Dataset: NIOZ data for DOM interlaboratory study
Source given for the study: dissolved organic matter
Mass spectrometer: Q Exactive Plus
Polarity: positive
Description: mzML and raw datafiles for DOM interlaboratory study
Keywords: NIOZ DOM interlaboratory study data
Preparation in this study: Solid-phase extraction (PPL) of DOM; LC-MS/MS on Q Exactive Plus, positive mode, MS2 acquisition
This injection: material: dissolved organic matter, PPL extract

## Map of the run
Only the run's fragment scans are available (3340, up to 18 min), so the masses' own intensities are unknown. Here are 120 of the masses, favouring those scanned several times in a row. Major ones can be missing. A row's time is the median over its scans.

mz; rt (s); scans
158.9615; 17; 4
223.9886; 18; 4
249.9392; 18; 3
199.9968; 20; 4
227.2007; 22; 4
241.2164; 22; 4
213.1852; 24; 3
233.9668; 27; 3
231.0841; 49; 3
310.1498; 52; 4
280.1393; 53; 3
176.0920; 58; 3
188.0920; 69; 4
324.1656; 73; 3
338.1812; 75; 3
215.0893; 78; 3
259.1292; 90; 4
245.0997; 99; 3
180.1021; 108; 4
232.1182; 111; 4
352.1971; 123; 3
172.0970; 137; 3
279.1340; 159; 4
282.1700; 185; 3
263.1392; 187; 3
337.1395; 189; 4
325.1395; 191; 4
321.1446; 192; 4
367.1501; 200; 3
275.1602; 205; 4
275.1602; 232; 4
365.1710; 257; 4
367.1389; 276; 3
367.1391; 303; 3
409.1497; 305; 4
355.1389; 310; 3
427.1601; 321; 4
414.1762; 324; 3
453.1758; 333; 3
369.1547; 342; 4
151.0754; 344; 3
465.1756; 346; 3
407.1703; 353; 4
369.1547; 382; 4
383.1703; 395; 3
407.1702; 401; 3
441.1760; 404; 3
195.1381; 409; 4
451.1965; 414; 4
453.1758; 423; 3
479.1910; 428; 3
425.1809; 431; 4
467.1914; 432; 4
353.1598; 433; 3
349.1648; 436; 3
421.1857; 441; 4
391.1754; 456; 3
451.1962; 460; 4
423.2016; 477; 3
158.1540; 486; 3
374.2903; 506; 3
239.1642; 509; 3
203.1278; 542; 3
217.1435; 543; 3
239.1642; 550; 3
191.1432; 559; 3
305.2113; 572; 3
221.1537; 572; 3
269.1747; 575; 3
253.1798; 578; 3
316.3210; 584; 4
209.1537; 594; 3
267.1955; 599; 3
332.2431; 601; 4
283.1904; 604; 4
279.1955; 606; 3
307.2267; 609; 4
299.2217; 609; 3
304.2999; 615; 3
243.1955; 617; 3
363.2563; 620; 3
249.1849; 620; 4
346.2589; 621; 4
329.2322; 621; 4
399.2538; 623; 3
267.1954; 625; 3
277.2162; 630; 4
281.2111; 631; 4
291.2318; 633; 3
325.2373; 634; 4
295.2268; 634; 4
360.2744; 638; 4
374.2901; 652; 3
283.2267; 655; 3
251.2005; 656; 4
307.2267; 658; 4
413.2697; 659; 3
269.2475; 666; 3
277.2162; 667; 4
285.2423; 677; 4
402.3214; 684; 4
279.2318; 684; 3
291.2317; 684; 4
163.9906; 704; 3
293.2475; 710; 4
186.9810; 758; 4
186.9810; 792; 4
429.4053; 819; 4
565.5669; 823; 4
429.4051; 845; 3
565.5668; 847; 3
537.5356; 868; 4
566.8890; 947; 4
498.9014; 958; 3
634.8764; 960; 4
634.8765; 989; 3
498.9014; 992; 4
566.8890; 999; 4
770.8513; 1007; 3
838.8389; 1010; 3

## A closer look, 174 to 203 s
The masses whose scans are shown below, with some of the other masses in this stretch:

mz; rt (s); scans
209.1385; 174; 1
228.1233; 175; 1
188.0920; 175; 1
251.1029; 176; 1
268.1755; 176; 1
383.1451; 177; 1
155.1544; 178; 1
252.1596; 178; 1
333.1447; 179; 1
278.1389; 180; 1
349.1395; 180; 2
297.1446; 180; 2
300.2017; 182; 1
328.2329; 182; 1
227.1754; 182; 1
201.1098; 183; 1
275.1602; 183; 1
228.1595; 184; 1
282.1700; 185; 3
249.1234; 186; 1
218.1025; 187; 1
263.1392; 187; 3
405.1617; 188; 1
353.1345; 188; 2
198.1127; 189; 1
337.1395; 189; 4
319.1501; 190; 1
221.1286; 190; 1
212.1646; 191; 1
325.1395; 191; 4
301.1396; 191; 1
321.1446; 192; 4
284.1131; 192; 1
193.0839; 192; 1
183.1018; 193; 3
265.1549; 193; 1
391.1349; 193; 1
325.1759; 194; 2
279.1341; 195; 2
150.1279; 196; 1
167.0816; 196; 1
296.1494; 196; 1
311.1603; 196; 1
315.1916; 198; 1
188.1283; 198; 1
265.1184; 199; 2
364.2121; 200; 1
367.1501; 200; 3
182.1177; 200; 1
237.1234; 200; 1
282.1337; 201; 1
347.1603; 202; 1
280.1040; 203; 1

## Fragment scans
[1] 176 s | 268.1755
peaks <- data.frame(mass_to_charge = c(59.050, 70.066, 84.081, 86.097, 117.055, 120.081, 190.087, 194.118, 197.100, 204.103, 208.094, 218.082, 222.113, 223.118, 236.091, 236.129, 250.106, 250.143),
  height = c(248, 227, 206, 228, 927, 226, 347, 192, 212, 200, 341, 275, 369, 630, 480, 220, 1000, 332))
Best ion formula, uncertain: C11H26NO6+. This spectrum alone may not be enough to confirm it.

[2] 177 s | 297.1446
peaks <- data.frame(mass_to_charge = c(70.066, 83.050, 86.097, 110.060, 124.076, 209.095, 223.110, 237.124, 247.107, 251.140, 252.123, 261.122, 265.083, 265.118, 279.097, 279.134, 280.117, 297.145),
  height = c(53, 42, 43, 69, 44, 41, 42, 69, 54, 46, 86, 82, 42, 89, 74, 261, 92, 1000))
Ion formula C14H21N2O5+; adduct and structure open.
Fragment ions:
  70.066: C4H8N+
  83.050: C5H7O+
  86.097: C5H12N+
  110.060: C6H8NO+
  124.076: C7H10NO+
  237.124: C12H17N2O3+
  247.107: C13H15N2O3+
  251.140: C13H19N2O3+
  252.123: C13H18NO4+
  279.134: C14H19N2O4+
  297.145: C14H21N2O5+ (precursor)

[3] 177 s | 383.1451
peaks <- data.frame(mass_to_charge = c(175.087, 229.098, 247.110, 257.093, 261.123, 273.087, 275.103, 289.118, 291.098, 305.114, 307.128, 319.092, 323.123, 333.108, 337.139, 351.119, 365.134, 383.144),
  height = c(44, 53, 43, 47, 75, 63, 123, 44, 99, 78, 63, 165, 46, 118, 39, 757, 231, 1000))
Likely formula C17H22N2O8 ([M+H]+, ion C17H23N2O8+).

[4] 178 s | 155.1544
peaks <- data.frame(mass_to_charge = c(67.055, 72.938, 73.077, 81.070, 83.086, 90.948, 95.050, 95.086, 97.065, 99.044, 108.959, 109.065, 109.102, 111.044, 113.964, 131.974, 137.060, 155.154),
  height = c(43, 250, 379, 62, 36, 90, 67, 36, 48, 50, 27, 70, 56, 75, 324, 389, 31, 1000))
Best ion formula, uncertain: C9H19N2+. A better scan would help confirm this.

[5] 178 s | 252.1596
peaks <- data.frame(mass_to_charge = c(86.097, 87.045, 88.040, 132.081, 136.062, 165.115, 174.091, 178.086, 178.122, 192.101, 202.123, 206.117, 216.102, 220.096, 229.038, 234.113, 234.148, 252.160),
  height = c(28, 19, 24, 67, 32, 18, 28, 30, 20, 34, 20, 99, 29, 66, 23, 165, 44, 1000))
Ion formula C14H22NO3+; adduct and structure open.

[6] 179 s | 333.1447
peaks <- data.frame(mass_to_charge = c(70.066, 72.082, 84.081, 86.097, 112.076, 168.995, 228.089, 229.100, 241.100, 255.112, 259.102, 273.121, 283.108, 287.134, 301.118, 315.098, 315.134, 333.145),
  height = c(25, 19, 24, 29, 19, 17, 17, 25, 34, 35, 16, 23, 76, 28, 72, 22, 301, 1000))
Likely formula C17H20N2O5 ([M+H]+, ion C17H21N2O5+).

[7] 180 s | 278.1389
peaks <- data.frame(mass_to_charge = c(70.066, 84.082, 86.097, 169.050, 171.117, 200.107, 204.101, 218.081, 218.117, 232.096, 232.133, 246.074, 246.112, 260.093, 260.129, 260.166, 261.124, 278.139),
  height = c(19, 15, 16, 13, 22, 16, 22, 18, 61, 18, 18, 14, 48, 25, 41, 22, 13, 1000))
Ion formula C15H20NO4+; adduct and structure open.
Fragment ions:
  70.066: C4H8N+
  84.082: C5H10N+
  86.097: C5H12N+
  169.050: C8H9O4+
  171.117: C13H15+
  200.107: C13H14NO+
  218.117: C13H16NO2+
  232.133: C14H18NO2+
  246.112: C14H16NO3+
  260.129: C15H18NO3+
  278.139: C15H20NO4+ (precursor)

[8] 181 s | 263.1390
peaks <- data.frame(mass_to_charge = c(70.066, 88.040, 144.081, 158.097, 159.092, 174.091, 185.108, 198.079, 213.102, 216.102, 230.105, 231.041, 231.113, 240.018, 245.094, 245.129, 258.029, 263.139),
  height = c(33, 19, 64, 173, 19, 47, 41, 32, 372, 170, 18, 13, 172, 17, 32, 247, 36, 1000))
Ion formula C14H19N2O3+; adduct and structure open.
Fragment ions:
  70.066: C4H8N+
  88.040: C3H6NO2+
  144.081: C10H10N+
  158.097: C11H12N+
  159.092: C10H11N2+
  174.091: C11H12NO+
  185.108: C12H13N2+
  213.102: C13H13N2O+
  216.102: C13H14NO2+
  231.113: C13H15N2O2+
  245.129: C14H17N2O2+
  263.139: C14H19N2O3+ (precursor)

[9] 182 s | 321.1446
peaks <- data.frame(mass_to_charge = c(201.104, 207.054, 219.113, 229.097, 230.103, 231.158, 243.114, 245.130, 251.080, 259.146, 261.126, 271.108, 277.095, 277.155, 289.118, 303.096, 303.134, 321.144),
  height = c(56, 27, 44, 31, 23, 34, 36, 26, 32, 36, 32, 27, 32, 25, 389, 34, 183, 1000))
Ion formula C16H21N2O5+; adduct and structure open.
Fragment ions:
  201.104: C12H13N2O+
  219.113: C12H15N2O2+
  230.103: C10H16NO5+
  243.114: C14H15N2O2+
  245.130: C14H17N2O2+
  259.146: C15H19N2O2+
  271.108: C15H15N2O3+
  277.155: C15H21N2O3+
  289.118: C15H17N2O4+
  321.144: C16H21N2O5+ (precursor)

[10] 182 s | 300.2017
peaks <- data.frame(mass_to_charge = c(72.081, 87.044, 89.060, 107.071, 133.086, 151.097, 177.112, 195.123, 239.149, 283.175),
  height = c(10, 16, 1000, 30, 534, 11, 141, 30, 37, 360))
C12H26O7, seen as [M+NH4]+; assigned to Hexaethylene glycol, OCCOCCOCCOCCOCCOCCO.
Fragment ions:
  89.060: C4H9O2+
  133.086: C6H13O3+
  283.175: C12H27O7+
Structure candidates for C12H26O7 [M+NH4]+, most likely first:
  Hexaethylene glycol, OCCOCCOCCOCCOCCOCCO, p=0.95
  something else, p=0.05

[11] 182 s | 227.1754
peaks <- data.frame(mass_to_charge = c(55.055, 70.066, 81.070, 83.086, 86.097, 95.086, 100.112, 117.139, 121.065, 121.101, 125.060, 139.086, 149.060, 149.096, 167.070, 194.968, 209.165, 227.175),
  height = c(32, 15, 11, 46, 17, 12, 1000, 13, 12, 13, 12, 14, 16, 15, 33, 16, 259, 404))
Ion formula C12H23N2O2+; adduct and structure open.
Fragment ions:
  83.086: C6H11+
  100.112: C6H14N+
  209.165: C12H21N2O+
  227.175: C12H23N2O2+ (precursor)

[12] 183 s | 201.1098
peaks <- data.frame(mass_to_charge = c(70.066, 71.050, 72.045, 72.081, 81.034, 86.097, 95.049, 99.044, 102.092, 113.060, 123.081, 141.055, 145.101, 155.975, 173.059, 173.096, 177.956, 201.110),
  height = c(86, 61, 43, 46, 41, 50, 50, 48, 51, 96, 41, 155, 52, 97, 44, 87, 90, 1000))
Fragments with one fitting formula: 141.055 C7H9O3+, 72.081 C4H10N+, 70.066 C4H8N+. Commonly read as 70.066 (proline immonium), though other structures fit.

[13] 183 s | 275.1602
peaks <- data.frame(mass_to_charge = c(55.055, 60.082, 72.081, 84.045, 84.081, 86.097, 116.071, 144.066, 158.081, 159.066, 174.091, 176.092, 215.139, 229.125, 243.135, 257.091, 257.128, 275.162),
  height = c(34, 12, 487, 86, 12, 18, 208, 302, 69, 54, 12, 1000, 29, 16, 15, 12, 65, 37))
Likely formula C12H22N2O5 ([M+H]+, ion C12H23N2O5+).
Fragment ions:
  72.081: C4H10N+
  84.045: C4H6NO+
  116.071: C5H10NO2+
  144.066: C6H10NO3+
  158.081: C7H12NO3+
  159.066: C7H11O4+
  176.092: C7H14NO4+
  275.162: C12H23N2O5+ (precursor)

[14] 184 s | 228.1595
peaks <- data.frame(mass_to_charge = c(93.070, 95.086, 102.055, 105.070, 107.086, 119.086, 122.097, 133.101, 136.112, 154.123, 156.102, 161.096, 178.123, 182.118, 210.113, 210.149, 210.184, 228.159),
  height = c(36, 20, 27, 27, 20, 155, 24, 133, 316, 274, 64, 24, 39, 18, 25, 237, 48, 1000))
Likely formula C12H21NO3 ([M+H]+, ion C12H22NO3+).
Fragment ions:
  93.070: C7H9+
  95.086: C7H11+
  102.055: C4H8NO2+
  105.070: C8H9+
  107.086: C8H11+
  119.086: C9H11+
  122.097: C8H12N+
  133.101: C10H13+
  136.112: C9H14N+
  154.123: C9H16NO+
  156.102: C8H14NO2+
  161.096: C11H13O+
  178.123: C11H16NO+
  182.118: C10H16NO2+
  210.149: C12H20NO2+
  228.159: C12H22NO3+ (precursor)

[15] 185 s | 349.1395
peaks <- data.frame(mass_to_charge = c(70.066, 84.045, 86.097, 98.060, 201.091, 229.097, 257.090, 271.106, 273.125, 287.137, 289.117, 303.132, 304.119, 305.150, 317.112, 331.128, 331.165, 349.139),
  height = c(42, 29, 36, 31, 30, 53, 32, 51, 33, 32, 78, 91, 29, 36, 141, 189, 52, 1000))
Best ion formula, uncertain: C17H21N2O6+.
Fragment ions:
  70.066: C4H8N+
  84.045: C4H6NO+
  86.097: C5H12N+
  98.060: C5H8NO+
  201.091: C13H13O2+
  257.090: C11H15NO6+•
  271.106: C12H17NO6+•
  273.125: C15H17N2O3+
  304.119: C16H18NO5+
  305.150: C16H21N2O4+
  349.139: C17H21N2O6+ (precursor)

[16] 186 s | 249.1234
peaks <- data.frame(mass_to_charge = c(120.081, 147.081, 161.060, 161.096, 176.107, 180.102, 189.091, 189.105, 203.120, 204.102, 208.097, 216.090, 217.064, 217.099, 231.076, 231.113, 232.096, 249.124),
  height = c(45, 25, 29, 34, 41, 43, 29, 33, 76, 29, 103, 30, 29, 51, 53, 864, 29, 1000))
Ion formula C13H17N2O3+; adduct and structure open.
Fragment ions:
  120.081: C8H10N+
  176.107: C11H14NO+
  180.102: C10H14NO2+
  208.097: C11H14NO3+
  231.113: C13H15N2O2+
  249.124: C13H17N2O3+ (precursor)

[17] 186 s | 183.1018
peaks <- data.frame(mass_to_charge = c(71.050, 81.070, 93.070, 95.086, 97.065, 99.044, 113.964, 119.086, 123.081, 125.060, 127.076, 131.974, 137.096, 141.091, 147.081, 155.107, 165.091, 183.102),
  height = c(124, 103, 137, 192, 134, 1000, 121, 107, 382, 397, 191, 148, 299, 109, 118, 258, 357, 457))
Likely formula C10H14O3 ([M+H]+, ion C10H15O3+).
Fragment ions:
  71.050: C4H7O+
  81.070: C6H9+
  93.070: C7H9+
  95.086: C7H11+
  97.065: C6H9O+
  99.044: C5H7O2+
  119.086: C9H11+
  123.081: C8H11O+
  125.060: C7H9O2+
  127.076: C7H11O2+
  137.096: C9H13O+
  141.091: C8H13O2+
  147.081: C10H11O+
  155.107: C9H15O2+
  165.091: C10H13O2+
  183.102: C10H15O3+ (precursor)

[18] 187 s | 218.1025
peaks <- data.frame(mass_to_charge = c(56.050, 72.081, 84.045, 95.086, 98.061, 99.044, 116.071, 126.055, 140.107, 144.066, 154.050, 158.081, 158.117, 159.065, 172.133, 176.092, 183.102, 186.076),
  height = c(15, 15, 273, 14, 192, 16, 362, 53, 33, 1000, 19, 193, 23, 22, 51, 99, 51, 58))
Likely formula C9H15NO5 ([M+H]+, ion C9H16NO5+).
Fragment ions:
  84.045: C4H6NO+
  98.061: C5H8NO+
  116.071: C5H10NO2+
  126.055: C6H8NO2+
  144.066: C6H10NO3+
  158.081: C7H12NO3+
  176.092: C7H14NO4+
  186.076: C8H12NO4+
Structure candidates for C9H15NO5 [M+H]+, most likely first:
  dimethyl (2S)-2-acetamidopentanedioate, COC(=O)CCC(NC(C)=O)C(=O)OC, p=0.17
  2-(propanoylamino)hexanedioic acid, CCC(=O)NC(CCCC(=O)O)C(=O)O (in silico), p=0.05
  something else, p=0.78

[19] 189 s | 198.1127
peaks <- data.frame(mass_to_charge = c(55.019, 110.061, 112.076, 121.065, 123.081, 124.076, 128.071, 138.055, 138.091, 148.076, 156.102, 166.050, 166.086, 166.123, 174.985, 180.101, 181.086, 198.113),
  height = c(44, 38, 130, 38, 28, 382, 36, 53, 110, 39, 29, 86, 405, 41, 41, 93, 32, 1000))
Ion formula C10H16NO3+; adduct and structure open.
Fragment ions:
  55.019: C3H3O+
  110.061: C6H8NO+
  112.076: C6H10NO+
  121.065: C8H9O+
  123.081: C8H11O+
  124.076: C7H10NO+
  128.071: C6H10NO2+
  138.055: C7H8NO2+
  138.091: C8H12NO+
  148.076: C9H10NO+
  156.102: C8H14NO2+
  166.086: C9H12NO2+
  181.086: C10H13O3+
  198.113: C10H16NO3+ (precursor)

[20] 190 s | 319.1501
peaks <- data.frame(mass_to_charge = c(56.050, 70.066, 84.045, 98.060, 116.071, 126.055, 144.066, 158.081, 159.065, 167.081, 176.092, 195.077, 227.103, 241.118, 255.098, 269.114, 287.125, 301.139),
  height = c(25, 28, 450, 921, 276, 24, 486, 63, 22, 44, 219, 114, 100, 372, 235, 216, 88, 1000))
Likely formula C13H22N2O7 ([M+H]+, ion C13H23N2O7+). Class: Carboxylic acids and derivatives.
Fragment ions:
  84.045: C4H6NO+
  98.060: C5H8NO+
  116.071: C5H10NO2+
  144.066: C6H10NO3+
  158.081: C7H12NO3+
  167.081: C8H11N2O2+
  176.092: C7H14NO4+
  227.103: C10H15N2O4+
  241.118: C11H17N2O4+
  255.098: C11H15N2O5+
  269.114: C12H17N2O5+
  287.125: C12H19N2O6+
  301.139: C13H21N2O6+
Structure candidates for C13H22N2O7 [M+H]+, most likely first:
  COC(=O)CCC(N)C(=O)NC(CCC(=O)OC)C(=O)OC, p=0.27
  COC(=O)CCC(NC(=O)CCC(N)C(=O)OC)C(=O)OC, p=0.06
  something else, p=0.67

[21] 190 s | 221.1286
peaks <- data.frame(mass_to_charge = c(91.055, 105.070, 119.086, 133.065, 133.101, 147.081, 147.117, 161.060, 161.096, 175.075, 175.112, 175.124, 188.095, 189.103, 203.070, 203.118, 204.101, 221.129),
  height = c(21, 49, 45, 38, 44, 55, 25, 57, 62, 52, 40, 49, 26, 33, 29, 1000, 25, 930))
Likely formula C12H16N2O2 ([M+H]+, ion C12H17N2O2+).
Fragment ions:
  105.070: C8H9+
  119.086: C9H11+
  133.101: C10H13+
  147.081: C10H11O+
  161.060: C10H9O2+
  161.096: C11H13O+
  175.075: C11H11O2+
  175.124: C11H15N2+
  203.118: C12H15N2O+
  221.129: C12H17N2O2+ (precursor)

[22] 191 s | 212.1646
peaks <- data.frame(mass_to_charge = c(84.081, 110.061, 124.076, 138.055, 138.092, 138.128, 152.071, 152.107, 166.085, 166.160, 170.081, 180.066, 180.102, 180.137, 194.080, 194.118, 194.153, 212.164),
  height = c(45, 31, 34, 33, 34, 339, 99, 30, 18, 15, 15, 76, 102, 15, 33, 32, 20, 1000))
Ion formula C12H22NO2+; adduct and structure open.
Fragment ions:
  84.081: C5H10N+
  110.061: C6H8NO+
  124.076: C7H10NO+
  138.092: C8H12NO+
  138.128: C9H16N+
  152.107: C9H14NO+
  166.160: C11H20N+
  212.164: C12H22NO2+ (precursor)

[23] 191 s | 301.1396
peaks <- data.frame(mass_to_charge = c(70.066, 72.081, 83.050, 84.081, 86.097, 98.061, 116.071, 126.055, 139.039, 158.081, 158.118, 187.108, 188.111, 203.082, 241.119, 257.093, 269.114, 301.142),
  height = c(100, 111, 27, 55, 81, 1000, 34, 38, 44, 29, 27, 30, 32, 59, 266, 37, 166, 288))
Comes out with scan 20, and the two masses fit one molecule, C13H22N2O7, as [M+H]+ there and [M+H-H2O]+ here. The ion is then C13H21N2O6+.
Fragment ions:
  70.066: C4H8N+
  72.081: C4H10N+
  84.081: C5H10N+
  86.097: C5H12N+
  98.061: C5H8NO+
  139.039: C7H7O3+
  203.082: C11H11N2O2+
  241.119: C11H17N2O4+
  269.114: C12H17N2O5+
  301.142: C13H21N2O6+ (precursor)

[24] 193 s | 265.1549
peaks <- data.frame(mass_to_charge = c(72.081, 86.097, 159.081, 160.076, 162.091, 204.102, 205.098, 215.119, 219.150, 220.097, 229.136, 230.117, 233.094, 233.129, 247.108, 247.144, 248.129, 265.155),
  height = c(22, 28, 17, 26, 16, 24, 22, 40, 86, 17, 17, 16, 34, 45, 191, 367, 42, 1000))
Ion formula C14H21N2O3+; adduct and structure open.
Fragment ions:
  72.081: C4H10N+
  86.097: C5H12N+
  159.081: C11H11O+
  160.076: C10H10NO+
  162.091: C10H12NO+
  204.102: C12H14NO2+
  205.098: C11H13N2O2+
  215.119: C13H15N2O+
  219.150: C13H19N2O+
  220.097: C12H14NO3+
  233.129: C13H17N2O2+
  247.144: C14H19N2O2+
  248.129: C14H18NO3+
  265.155: C14H21N2O3+ (precursor)

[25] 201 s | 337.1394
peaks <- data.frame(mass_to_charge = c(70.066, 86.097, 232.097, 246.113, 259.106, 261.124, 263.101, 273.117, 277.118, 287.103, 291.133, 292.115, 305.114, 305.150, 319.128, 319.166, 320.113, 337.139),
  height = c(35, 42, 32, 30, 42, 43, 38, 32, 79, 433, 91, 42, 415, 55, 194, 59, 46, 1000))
Ion formula C16H21N2O6+; adduct and structure open.
Fragment ions:
  70.066: C4H8N+
  86.097: C5H12N+
  232.097: C13H14NO3+
  246.113: C14H16NO3+
  261.124: C14H17N2O3+
  287.103: C15H15N2O4+
  305.114: C15H17N2O5+
  337.139: C16H21N2O6+ (precursor)

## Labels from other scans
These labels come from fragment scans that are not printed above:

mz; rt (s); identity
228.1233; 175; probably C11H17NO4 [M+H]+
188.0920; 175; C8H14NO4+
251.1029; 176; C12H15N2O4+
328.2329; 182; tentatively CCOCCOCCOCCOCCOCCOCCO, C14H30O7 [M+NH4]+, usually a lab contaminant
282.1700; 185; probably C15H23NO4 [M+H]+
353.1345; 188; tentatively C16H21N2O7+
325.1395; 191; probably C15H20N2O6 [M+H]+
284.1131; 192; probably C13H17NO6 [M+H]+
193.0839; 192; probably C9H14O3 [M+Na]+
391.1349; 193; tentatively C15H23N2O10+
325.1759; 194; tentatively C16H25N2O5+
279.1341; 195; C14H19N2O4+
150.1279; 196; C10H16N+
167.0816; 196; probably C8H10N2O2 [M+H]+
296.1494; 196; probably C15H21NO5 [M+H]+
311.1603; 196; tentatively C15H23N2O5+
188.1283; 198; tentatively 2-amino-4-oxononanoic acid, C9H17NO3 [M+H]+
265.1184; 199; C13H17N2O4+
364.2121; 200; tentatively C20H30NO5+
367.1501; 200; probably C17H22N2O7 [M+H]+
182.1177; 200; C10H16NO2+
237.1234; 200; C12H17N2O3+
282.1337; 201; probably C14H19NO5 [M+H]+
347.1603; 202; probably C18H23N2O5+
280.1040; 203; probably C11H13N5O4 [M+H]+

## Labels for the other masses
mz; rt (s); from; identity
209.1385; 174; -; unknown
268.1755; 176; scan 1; tentatively C11H26NO6+
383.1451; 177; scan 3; probably C17H22N2O8 [M+H]+
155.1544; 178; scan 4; tentatively C9H19N2+
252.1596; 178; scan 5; probably C14H22NO3+
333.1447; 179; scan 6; probably C17H20N2O5 [M+H]+
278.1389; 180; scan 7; C15H20NO4+
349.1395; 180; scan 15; tentatively C17H21N2O6+
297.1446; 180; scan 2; C14H21N2O5+
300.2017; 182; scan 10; Hexaethylene glycol, C12H26O7 [M+NH4]+, usually a lab contaminant
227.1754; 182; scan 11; C12H23N2O2+
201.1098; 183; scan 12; unknown
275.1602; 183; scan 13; probably C12H22N2O5 [M+H]+
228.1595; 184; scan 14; probably C12H21NO3 [M+H]+
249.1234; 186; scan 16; C13H17N2O3+
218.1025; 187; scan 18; probably C9H15NO5 [M+H]+
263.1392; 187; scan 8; C14H19N2O3+
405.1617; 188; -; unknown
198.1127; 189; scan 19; C10H16NO3+
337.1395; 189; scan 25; C16H21N2O6+
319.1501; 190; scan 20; probably C13H22N2O7 [M+H]+
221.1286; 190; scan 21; probably C12H16N2O2 [M+H]+
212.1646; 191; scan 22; C12H22NO2+
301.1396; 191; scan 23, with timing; probably [M+H-H2O]+ of the molecule that gives 319.1501 (C13H22N2O7)
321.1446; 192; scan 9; C16H21N2O5+
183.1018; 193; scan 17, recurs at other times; probably C10H14O3 [M+H]+ (perhaps background, or a peak's tail)
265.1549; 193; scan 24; C14H21N2O3+
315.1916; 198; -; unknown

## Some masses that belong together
- At 190 s, 2 masses probably come from one molecule, C13H22N2O7: 319.1501 [M+H]+ and 301.1396 [M+H-H2O]+.